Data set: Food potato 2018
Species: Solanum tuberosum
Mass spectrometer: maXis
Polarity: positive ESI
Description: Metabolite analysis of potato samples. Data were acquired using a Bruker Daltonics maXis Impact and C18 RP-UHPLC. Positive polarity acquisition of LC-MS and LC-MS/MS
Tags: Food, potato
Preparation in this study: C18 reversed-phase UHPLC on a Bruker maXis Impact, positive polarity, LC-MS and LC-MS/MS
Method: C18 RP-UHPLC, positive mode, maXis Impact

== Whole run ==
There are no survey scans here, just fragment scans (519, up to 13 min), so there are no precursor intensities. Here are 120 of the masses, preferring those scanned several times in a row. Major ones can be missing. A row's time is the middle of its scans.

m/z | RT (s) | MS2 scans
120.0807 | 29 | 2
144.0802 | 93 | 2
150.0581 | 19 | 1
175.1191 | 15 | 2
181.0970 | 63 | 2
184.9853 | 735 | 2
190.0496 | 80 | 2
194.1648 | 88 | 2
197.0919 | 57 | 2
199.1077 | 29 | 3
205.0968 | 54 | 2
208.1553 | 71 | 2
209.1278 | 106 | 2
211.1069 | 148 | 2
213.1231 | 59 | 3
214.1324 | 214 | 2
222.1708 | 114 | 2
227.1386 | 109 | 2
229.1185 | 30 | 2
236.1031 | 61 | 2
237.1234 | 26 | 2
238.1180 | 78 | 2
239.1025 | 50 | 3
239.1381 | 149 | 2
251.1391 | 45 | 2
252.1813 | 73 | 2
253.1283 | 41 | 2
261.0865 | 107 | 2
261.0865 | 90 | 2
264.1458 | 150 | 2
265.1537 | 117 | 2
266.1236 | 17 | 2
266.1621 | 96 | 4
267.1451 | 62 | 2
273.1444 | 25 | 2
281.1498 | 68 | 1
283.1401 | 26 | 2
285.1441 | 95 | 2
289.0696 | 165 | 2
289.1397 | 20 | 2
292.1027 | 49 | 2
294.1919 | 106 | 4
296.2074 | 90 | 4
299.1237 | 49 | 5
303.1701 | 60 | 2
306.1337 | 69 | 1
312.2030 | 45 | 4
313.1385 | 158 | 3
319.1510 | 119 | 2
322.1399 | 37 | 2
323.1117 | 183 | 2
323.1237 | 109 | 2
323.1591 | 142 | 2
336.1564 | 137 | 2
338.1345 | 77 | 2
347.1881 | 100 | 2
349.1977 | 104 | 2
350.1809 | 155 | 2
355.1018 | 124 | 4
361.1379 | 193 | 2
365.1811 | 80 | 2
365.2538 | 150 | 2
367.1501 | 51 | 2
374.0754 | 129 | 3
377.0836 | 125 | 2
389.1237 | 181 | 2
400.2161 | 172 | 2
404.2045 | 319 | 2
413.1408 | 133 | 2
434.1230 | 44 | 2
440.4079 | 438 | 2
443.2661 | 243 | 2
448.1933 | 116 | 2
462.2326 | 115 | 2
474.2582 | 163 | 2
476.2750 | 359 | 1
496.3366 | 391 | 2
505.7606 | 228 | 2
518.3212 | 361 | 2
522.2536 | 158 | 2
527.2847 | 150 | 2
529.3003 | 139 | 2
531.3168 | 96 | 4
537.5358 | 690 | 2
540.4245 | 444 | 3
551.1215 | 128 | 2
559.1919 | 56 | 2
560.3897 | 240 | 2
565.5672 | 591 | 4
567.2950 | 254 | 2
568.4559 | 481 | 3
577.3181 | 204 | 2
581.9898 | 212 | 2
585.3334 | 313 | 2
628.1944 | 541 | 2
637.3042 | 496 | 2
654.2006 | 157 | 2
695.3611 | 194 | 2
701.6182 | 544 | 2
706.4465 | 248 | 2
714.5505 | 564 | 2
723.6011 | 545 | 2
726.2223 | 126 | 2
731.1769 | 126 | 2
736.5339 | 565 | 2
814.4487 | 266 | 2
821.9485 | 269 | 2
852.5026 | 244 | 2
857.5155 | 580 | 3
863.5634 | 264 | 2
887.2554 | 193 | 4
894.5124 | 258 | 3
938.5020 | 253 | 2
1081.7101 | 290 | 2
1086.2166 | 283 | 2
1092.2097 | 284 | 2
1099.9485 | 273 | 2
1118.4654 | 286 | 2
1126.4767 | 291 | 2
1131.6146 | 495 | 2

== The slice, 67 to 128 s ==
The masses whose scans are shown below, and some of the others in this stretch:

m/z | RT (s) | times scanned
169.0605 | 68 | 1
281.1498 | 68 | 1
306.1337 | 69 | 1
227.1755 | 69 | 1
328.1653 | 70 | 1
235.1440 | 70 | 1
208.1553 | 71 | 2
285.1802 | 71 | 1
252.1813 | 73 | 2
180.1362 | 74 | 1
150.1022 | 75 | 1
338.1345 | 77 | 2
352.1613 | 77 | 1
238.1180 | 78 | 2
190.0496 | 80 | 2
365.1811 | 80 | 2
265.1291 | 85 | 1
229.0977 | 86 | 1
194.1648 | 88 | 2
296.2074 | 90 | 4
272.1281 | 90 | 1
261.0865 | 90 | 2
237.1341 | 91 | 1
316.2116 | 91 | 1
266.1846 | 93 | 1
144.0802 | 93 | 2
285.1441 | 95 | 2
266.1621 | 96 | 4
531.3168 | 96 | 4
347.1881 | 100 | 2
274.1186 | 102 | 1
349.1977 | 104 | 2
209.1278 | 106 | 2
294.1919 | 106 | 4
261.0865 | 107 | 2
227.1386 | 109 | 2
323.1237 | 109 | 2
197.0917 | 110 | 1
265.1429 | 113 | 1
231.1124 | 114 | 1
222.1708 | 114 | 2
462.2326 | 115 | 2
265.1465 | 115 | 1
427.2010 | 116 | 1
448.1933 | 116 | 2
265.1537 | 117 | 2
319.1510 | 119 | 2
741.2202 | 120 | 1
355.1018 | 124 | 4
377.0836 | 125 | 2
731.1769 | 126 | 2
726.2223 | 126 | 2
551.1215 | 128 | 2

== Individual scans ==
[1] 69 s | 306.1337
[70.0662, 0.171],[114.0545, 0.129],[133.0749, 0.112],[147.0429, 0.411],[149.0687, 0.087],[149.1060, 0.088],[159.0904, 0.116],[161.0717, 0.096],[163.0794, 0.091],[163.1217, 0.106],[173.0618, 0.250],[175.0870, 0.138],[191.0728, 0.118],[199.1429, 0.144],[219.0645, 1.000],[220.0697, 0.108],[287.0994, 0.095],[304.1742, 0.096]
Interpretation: Ion formula probably C16H20NO5+. This scan alone may not settle the call. Confidence 0.85.
Fragment ions: m/z 219.0645 C12H11O4+ (loss of C4H9NO); m/z 147.0429 C9H7O2+; m/z 114.0545 C5H8NO2+; m/z 70.0662 C4H8N+

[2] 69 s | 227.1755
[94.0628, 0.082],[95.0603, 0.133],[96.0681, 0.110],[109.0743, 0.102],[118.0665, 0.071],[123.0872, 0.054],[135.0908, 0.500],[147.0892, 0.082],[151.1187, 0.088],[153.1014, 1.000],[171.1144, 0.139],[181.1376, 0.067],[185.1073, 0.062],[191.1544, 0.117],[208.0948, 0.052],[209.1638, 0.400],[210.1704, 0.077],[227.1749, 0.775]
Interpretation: Neutral losses: H2O to 209.1638, 2 H2O to 191.1544. Candidate ion formulas, none certain: C12H23N2O2+, score 0.82. Under C12H23N2O2+: fragments: 209.1638 C12H21N2O+, 191.1544 C12H19N2+, 153.1014 C8H13N2O+, 109.0743 C6H9N2+, 95.0603 C5H7N2+. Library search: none.

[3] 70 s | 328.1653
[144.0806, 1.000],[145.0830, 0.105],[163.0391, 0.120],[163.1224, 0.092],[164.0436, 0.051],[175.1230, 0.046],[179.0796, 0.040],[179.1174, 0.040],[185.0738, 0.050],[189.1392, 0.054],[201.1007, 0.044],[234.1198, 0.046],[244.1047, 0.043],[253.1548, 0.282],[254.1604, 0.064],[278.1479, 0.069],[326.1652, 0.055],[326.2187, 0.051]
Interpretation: Ion formula probably C18H22N3O3+. This scan alone may not settle the call. Confidence 0.89.
Fragment ions: m/z 278.1479 C14H20N3O3+ (loss of C4H2); m/z 201.1007 C12H13N2O+; m/z 189.1392 C12H17N2+; m/z 179.1174 C10H15N2O+; m/z 175.1230 C11H15N2+; m/z 163.1224 C10H15N2+; m/z 163.0391 C9H7O3+; m/z 144.0806 C10H10N+

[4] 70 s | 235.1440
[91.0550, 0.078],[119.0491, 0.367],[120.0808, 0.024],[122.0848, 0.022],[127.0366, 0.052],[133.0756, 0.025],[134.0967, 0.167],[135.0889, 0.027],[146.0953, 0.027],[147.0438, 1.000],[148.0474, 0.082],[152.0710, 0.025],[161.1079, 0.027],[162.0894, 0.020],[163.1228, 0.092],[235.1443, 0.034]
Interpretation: Tentatively Coumaroyl putrescin, NCCCCNC(=O)C=Cc1ccc(O)cc1 (C13H18N2O2, [M+H]+). Confidence 0.55. Class: Cinnamic acids and derivatives.
Fragment ions: m/z 235.1443 C13H19N2O2+ precursor; m/z 163.1228 C10H15N2+ (loss of C3H4O2); m/z 147.0438 C9H7O2+ (loss of C4H12N2); m/z 134.0967 C9H12N+; m/z 119.0491 C8H7O+; m/z 91.0550 C7H7+
Chance of each structure for C13H18N2O2 [M+H]+: Coumaroyl putrescin, NCCCCNC(=O)C=Cc1ccc(O)cc1, p=0.55; not listed, p=0.45

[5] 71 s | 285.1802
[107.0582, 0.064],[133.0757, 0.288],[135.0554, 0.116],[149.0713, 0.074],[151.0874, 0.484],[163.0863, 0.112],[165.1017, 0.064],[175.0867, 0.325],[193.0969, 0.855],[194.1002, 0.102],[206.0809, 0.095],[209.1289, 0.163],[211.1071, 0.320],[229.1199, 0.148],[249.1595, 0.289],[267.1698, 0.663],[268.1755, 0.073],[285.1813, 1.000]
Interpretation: Ion formula probably C14H25N2O4+. Confidence 0.70.
Fragment ions: m/z 285.1813 C14H25N2O4+ precursor; m/z 267.1698 C14H23N2O3+ (loss of H2O); m/z 249.1595 C14H21N2O2+ (loss of 2 H2O); m/z 211.1071 C10H15N2O3+ (loss of C4H10O); m/z 209.1289 C11H17N2O2+ (loss of C3H8O2); m/z 165.1017 C9H13N2O+; m/z 151.0874 C8H11N2O+; m/z 149.0713 C8H9N2O+; m/z 135.0554 C7H7N2O+; m/z 133.0757 C8H9N2+

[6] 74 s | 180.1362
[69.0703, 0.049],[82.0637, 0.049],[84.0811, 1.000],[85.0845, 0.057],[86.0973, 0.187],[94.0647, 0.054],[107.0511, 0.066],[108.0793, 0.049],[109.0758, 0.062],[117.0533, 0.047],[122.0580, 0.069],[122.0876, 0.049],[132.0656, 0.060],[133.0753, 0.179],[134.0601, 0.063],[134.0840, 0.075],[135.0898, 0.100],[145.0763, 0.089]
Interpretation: Low-mass fragments fit 109.0758 C6H9N2+, 94.0647 C6H8N+, 86.0973 C5H12N+, 84.0811 C5H10N+. Candidate ion formulas, none certain: C11H18NO+, score 0.33. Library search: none.

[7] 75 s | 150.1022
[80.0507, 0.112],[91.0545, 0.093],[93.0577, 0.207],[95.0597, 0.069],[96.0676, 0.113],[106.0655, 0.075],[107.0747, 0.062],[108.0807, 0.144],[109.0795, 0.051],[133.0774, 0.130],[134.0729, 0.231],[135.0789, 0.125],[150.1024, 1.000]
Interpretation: Likely formula C8H11N3 ([M+H]+, ion C8H12N3+). Confidence 0.86.
Fragment ions: m/z 150.1024 C8H12N3+ precursor; m/z 108.0807 C7H10N+ (loss of CH2N2); m/z 106.0655 C7H8N+ (loss of CH4N2); m/z 91.0545 C7H7+ (loss of CH5N3)
Chance of each structure for C8H11N3 [M+H]+: 4-[(1Z)-buta-1,3-dienyl]-5-methyl-1H-imidazol-2-amine, C=CC=Cc1nc(N)[nH]c1C, p=0.06; 4-ethylidene-5-prop-2-enylidene-1H-imidazol-2-amine, C=CC=c1[nH]c(N)nc1=CC, p=0.06; not listed, p=0.88

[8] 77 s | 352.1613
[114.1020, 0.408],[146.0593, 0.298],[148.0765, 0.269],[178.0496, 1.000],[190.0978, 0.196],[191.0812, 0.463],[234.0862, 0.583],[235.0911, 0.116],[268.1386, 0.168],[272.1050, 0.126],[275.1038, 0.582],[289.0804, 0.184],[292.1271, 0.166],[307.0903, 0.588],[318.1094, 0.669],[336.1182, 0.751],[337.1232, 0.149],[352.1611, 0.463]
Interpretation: Ion formula probably C14H26NO9+. The call may need more than this one scan.

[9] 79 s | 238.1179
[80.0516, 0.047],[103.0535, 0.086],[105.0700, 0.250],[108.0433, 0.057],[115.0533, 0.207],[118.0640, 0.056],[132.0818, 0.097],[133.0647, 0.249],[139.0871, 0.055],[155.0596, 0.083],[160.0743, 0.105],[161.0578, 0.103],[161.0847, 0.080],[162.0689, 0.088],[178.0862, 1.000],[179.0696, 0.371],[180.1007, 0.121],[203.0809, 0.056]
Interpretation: Low-mass fragments fit 139.0871 C7H11N2O+, 105.0700 C8H9+. Candidate ion formulas, none certain: C11H16N3O3+, score 0.39. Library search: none.

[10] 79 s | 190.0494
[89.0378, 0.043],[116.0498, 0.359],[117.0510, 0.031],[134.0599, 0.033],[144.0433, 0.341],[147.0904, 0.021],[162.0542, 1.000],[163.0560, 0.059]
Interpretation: Putatively Kynurenic acid (C10H7NO3, [M+H]+): O=C(O)c1cc(=O)c2ccccc2[nH]1.
Fragment ions: m/z 162.0542 C9H8NO2+ (loss of CO); m/z 144.0433 C9H6NO+ (loss of CH2O2); m/z 134.0599 C8H8NO+ (loss of C2O2); m/z 116.0498 C8H6N+ (loss of C2H2O3); m/z 89.0378 C7H5+

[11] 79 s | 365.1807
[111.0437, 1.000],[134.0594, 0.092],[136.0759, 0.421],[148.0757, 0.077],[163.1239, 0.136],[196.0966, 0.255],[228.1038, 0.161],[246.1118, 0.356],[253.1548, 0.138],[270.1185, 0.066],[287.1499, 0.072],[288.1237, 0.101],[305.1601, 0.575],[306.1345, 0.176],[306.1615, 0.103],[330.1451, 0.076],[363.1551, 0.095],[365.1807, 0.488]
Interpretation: Ion formula probably C17H25N4O5+. Confidence 0.56.
Fragment ions: m/z 365.1807 C17H25N4O5+ precursor; m/z 330.1451 C17H20N3O4+ (loss of H2O + NH3); m/z 306.1345 C16H20NO5+ (loss of CH5N3); m/z 305.1601 C15H21N4O3+ (loss of C2H4O2); m/z 288.1237 C16H18NO4+ (loss of CH7N3O); m/z 287.1499 C15H19N4O2+ (loss of C2H6O3); m/z 253.1548 C13H21N2O3+; m/z 246.1118 C14H16NO3+; m/z 196.0966 C10H14NO3+; m/z 148.0757 C9H10NO+; m/z 136.0759 C8H10NO+; m/z 134.0594 C8H8NO+; m/z 111.0437 C6H7O2+

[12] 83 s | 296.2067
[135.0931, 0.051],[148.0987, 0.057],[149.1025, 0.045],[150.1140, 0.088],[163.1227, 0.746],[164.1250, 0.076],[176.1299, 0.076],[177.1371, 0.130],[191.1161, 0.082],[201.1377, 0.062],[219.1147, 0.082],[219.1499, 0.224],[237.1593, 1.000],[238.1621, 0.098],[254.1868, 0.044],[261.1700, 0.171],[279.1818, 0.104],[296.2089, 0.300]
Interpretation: Neutral losses: H2O + NH3 to 261.1700. No formula scored well. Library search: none.

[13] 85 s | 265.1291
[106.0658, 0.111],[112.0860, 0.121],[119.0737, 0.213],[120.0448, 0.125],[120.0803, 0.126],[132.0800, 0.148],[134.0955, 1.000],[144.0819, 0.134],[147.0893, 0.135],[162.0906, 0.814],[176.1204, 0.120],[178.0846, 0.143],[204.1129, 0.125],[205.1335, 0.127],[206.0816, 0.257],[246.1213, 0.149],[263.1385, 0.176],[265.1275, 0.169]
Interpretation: Low-mass fragments fit 120.0803 C8H10N+, 106.0658 C7H8N+. Candidate ion formulas, none certain: C12H17N4O3+, score 0.17. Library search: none.

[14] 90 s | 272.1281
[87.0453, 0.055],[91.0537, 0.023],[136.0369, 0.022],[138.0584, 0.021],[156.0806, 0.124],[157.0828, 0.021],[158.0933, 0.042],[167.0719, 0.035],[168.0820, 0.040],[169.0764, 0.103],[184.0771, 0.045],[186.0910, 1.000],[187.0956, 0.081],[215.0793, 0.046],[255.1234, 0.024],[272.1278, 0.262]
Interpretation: Ion formula probably C16H18NO3+. Confidence 0.69.
Fragment ions: m/z 272.1278 C16H18NO3+ precursor; m/z 186.0910 C12H12NO+ (loss of C4H6O2); m/z 156.0806 C11H10N+

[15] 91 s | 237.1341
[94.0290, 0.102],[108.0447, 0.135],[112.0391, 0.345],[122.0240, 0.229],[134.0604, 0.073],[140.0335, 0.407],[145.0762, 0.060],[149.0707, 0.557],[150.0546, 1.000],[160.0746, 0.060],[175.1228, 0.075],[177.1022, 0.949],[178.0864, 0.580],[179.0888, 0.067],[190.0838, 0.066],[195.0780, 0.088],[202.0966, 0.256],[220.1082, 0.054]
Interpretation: Ion formula probably C11H17N4O2+. The call may need more than this one scan. Confidence 0.79.
Fragment ions: m/z 220.1082 C11H14N3O2+ (loss of NH3); m/z 202.0966 C11H12N3O+ (loss of H2O + NH3); m/z 178.0864 C10H12NO2+ (loss of CH5N3); m/z 177.1022 C10H13N2O+ (loss of CH4N2O); m/z 160.0746 C10H10NO+ (loss of CH7N3O); m/z 150.0546 C8H8NO2+ (loss of C3H9N3); m/z 149.0707 C8H9N2O+ (loss of C3H8N2O); m/z 145.0762 C9H9N2+ (loss of C2H8N2O2); m/z 134.0604 C8H8NO+; m/z 122.0240 C6H4NO2+; m/z 112.0391 C5H6NO2+; m/z 108.0447 C6H6NO+; m/z 94.0290 C5H4NO+

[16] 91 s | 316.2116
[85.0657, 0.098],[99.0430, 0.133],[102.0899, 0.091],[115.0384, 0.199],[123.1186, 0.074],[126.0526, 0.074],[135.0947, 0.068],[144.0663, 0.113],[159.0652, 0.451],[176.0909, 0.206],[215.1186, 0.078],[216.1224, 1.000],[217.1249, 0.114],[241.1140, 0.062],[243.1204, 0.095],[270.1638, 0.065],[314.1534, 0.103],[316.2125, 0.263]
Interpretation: Tentatively COC(=O)CCC(=O)OCCN1C(C)(C)CC(O)CC1(C)C (C16H29NO5, [M+H]+). Confidence 0.61.
Fragment ions: m/z 316.2125 C16H30NO5+ precursor; m/z 243.1204 C12H19O5+ (loss of C4H11N); m/z 216.1224 C10H18NO4+; m/z 176.0909 C7H14NO4+; m/z 159.0652 C7H11O4+; m/z 144.0663 C6H10NO3+; m/z 115.0384 C5H7O3+; m/z 102.0899 C5H12NO+; m/z 99.0430 C5H7O2+; m/z 85.0657 C5H9O+
Chance of each structure for C16H29NO5 [M+H]+: COC(=O)CCC(=O)OCCN1C(C)(C)CC(O)CC1(C)C, p=0.61; C=C(CC(=O)OC)OOCCN1C(C)(C)CC(O)CC1(C)C, p=0.06; COC(=O)CCC(=O)OCCN1C(C)(C)CCC(O)C1(C)C, p=0.03; not listed, p=0.30

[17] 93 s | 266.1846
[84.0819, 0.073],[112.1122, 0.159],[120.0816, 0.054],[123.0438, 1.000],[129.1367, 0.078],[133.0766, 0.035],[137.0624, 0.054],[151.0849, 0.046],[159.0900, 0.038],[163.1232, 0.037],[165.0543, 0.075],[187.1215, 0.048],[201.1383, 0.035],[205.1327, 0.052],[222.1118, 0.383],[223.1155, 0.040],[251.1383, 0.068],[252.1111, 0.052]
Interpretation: Low-mass fragments fit 129.1367 C7H17N2+, 112.1122 C7H14N+. No formula scored well. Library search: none.

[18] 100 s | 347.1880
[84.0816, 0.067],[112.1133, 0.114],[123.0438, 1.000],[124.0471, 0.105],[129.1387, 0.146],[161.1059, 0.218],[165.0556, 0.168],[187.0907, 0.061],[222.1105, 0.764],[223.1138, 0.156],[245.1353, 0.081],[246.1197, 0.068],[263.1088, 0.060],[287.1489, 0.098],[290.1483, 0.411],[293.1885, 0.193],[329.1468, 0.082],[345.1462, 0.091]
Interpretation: Low-mass fragments fit 129.1387 C7H17N2+, 84.0816 C5H10N+. No formula scored well. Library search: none.

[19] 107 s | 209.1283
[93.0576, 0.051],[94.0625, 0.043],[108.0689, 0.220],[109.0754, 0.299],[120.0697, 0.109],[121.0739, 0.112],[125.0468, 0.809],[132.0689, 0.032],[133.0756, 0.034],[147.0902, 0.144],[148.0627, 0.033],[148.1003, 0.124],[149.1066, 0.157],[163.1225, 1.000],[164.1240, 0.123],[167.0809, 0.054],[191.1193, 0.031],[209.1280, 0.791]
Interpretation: Ion formula C11H17N2O2+; adduct and structure open. Confidence 0.99. Class: Carboxylic acids and derivatives.
Fragment ions: m/z 209.1280 C11H17N2O2+ precursor; m/z 167.0809 C8H11N2O2+ (loss of C3H6); m/z 163.1225 C10H15N2+ (loss of CH2O2); m/z 149.1066 C9H13N2+ (loss of C2H4O2); m/z 147.0902 C9H11N2+ (loss of C2H6O2); m/z 109.0754 C6H9N2+

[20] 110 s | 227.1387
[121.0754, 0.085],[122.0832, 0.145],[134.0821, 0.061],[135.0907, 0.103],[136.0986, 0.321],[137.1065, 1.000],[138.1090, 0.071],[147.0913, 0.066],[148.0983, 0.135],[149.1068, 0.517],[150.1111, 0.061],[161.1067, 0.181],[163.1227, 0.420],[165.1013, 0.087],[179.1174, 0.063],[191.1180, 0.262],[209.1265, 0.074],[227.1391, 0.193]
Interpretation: Likely formula C11H18N2O3 ([M+H]+, ion C11H19N2O3+). Confidence 1.00. Class: Diazines.
Fragment ions: m/z 227.1391 C11H19N2O3+ precursor; m/z 209.1265 C11H17N2O2+ (loss of H2O); m/z 191.1180 C11H15N2O+ (loss of 2 H2O); m/z 179.1174 C10H15N2O+ (loss of CH4O2); m/z 165.1013 C9H13N2O+ (loss of C2H6O2); m/z 163.1227 C10H15N2+ (loss of CH2O2 + H2O); m/z 161.1067 C10H13N2+; m/z 149.1068 C9H13N2+ (loss of C2H6O3); m/z 147.0913 C9H11N2+; m/z 137.1065 C8H13N2+ (loss of C3H6O3); m/z 135.0907 C8H11N2+ (loss of C3H8O3); m/z 121.0754 C7H9N2+

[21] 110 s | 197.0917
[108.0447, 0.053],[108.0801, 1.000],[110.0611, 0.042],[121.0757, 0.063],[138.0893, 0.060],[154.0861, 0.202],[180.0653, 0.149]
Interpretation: Likely formula C9H12N2O3 ([M+H]+, ion C9H13N2O3+). Confidence 0.96.
Fragment ions: m/z 180.0653 C9H10NO3+ (loss of NH3); m/z 154.0861 C8H12NO2+ (loss of HNCO); m/z 121.0757 C7H9N2+ (loss of C2H4O3); m/z 108.0801 C7H10N+ (loss of C2H3NO3); m/z 108.0447 C6H6NO+ (loss of C3H7NO2)

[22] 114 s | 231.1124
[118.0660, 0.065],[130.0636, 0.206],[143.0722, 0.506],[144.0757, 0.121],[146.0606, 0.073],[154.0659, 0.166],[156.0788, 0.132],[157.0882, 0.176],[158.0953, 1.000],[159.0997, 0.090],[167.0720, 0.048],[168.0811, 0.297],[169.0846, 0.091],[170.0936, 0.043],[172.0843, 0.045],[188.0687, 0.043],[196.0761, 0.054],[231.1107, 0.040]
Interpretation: [M+H]+ of Tetrahydroharman-3-carboxylic acid (C13H14N2O2); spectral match. CC1NC(C(=O)O)Cc2c1[nH]c1ccccc21. Class: Alkaloids and derivatives / Harmala alkaloids.
Fragment ions: m/z 231.1107 C13H15N2O2+ precursor; m/z 196.0761 C13H10NO+ (loss of H2O + NH3); m/z 188.0687 C11H10NO2+ (loss of C2H5N); m/z 168.0811 C12H10N+ (loss of CH5NO2); m/z 158.0953 C11H12N+ (loss of C2H3NO2); m/z 156.0788 C11H10N+ (loss of C2H5NO2); m/z 154.0659 C11H8N+ (loss of C2H7NO2); m/z 146.0606 C9H8NO+ (loss of C4H7NO); m/z 130.0636 C9H8N+ indolylmethyl (quinolinium); m/z 118.0660 C8H8N+

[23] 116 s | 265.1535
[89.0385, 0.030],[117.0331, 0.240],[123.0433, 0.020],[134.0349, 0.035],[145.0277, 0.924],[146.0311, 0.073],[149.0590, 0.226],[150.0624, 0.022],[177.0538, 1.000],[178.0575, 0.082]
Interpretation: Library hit: Feruloylputrescine; C14H20N2O3; [M+H]+; COc1cc(C=CC(=O)NCCCCN)ccc1O. Compound class: Phenylpropanoids and polyketides > Cinnamic acids and derivatives.
Fragment ions: m/z 177.0538 C10H9O3+ feruloyl acylium; m/z 149.0590 C9H9O2+ (piece *C=Cc1ccc(O)c(OC)c1); m/z 145.0277 C9H5O2+; m/z 117.0331 C8H5O+; m/z 89.0385 C7H5+

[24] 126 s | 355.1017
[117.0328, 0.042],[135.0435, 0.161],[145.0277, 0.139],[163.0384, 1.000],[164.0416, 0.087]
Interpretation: Neutral formula C16H18O9 ([M+H]+); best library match Chlorogenic Acid, SMILES O=C(C=Cc1ccc(O)c(O)c1)OC1CC(O)(C(=O)O)CC(O)C1O. Alternative with the same formula: Cryptochlorogenic acid (O=C(C=Cc1ccc(O)c(O)c1)OC1C(O)CC(O)(C(=O)O)CC1O).
Fragment ions: m/z 163.0384 C9H7O3+; m/z 145.0277 C9H5O2+; m/z 135.0435 C8H7O2+; m/z 117.0328 C8H5O+

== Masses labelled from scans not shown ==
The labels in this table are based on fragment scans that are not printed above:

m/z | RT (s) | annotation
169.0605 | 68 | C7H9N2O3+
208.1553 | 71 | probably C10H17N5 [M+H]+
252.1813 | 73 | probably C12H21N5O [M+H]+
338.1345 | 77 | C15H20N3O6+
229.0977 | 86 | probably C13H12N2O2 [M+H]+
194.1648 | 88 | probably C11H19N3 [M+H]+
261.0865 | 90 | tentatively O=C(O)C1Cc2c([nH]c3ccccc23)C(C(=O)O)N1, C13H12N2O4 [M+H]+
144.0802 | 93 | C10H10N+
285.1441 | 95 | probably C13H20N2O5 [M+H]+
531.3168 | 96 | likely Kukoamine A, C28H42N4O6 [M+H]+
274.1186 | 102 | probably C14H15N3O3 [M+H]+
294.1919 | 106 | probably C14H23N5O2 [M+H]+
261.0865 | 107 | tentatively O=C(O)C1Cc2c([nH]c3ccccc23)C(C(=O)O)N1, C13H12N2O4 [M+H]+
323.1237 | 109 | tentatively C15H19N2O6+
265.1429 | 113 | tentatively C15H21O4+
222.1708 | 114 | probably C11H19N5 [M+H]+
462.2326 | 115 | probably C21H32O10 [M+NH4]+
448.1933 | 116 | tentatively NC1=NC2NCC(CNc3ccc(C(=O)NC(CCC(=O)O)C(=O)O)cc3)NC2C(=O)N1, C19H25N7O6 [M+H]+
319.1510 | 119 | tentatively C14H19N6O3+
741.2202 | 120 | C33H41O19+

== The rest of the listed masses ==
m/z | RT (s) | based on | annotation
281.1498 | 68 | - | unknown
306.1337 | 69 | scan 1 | tentatively C16H20NO5+
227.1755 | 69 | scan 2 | unknown
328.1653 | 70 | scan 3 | tentatively C18H22N3O3+
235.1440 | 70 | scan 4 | tentatively Coumaroyl putrescin, C13H18N2O2 [M+H]+
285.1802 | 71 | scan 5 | tentatively C14H25N2O4+
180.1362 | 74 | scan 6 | unknown
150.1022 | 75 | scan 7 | probably C8H11N3 [M+H]+
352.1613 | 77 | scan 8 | tentatively C14H26NO9+
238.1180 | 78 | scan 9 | unknown
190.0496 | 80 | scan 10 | putatively Kynurenic acid, C10H7NO3 [M+H]+
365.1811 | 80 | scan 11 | tentatively C17H25N4O5+
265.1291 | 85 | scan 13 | unknown
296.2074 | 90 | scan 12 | unknown
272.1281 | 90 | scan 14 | tentatively C16H18NO3+
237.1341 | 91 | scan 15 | tentatively C11H17N4O2+
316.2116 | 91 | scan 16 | tentatively COC(=O)CCC(=O)OCCN1C(C)(C)CC(O)CC1(C)C, C16H29NO5 [M+H]+, usually a lab contaminant
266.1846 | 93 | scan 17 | unknown
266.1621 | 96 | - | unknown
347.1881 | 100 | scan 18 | unknown
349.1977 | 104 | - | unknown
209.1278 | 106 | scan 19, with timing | probably [M+H-H2O]+ of the molecule that gives 227.1386 (C11H18N2O3)
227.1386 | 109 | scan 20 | probably C11H18N2O3 [M+H]+
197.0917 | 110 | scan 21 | probably C9H12N2O3 [M+H]+
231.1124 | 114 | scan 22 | putatively Tetrahydroharman-3-carboxylic acid, C13H14N2O2 [M+H]+
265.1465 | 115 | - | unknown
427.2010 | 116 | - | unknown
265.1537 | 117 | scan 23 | putatively Feruloylputrescine, C14H20N2O3 [M+H]+
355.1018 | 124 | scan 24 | putatively Chlorogenic Acid or an isomer, C16H18O9 [M+H]+
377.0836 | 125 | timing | probably [M+Na]+ of the molecule that gives 355.1018 (putatively Chlorogenic Acid or an isomer)
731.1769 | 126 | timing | probably [2M+Na]+ of the molecule that gives 355.1018 (putatively Chlorogenic Acid or an isomer)
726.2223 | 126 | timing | probably [2M+NH4]+ of the molecule that gives 355.1018 (putatively Chlorogenic Acid or an isomer)
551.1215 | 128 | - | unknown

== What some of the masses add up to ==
- At 109 s, 2 masses probably come from one molecule, C11H18N2O3: 227.1386 [M+H]+ and 209.1278 [M+H-H2O]+.
- At 124 s, 4 masses probably come from one molecule, putatively Chlorogenic Acid or an isomer (C16H18O9): 355.1018 [M+H]+, 377.0836 [M+Na]+, 731.1769 [2M+Na]+ and 726.2223 [2M+NH4]+.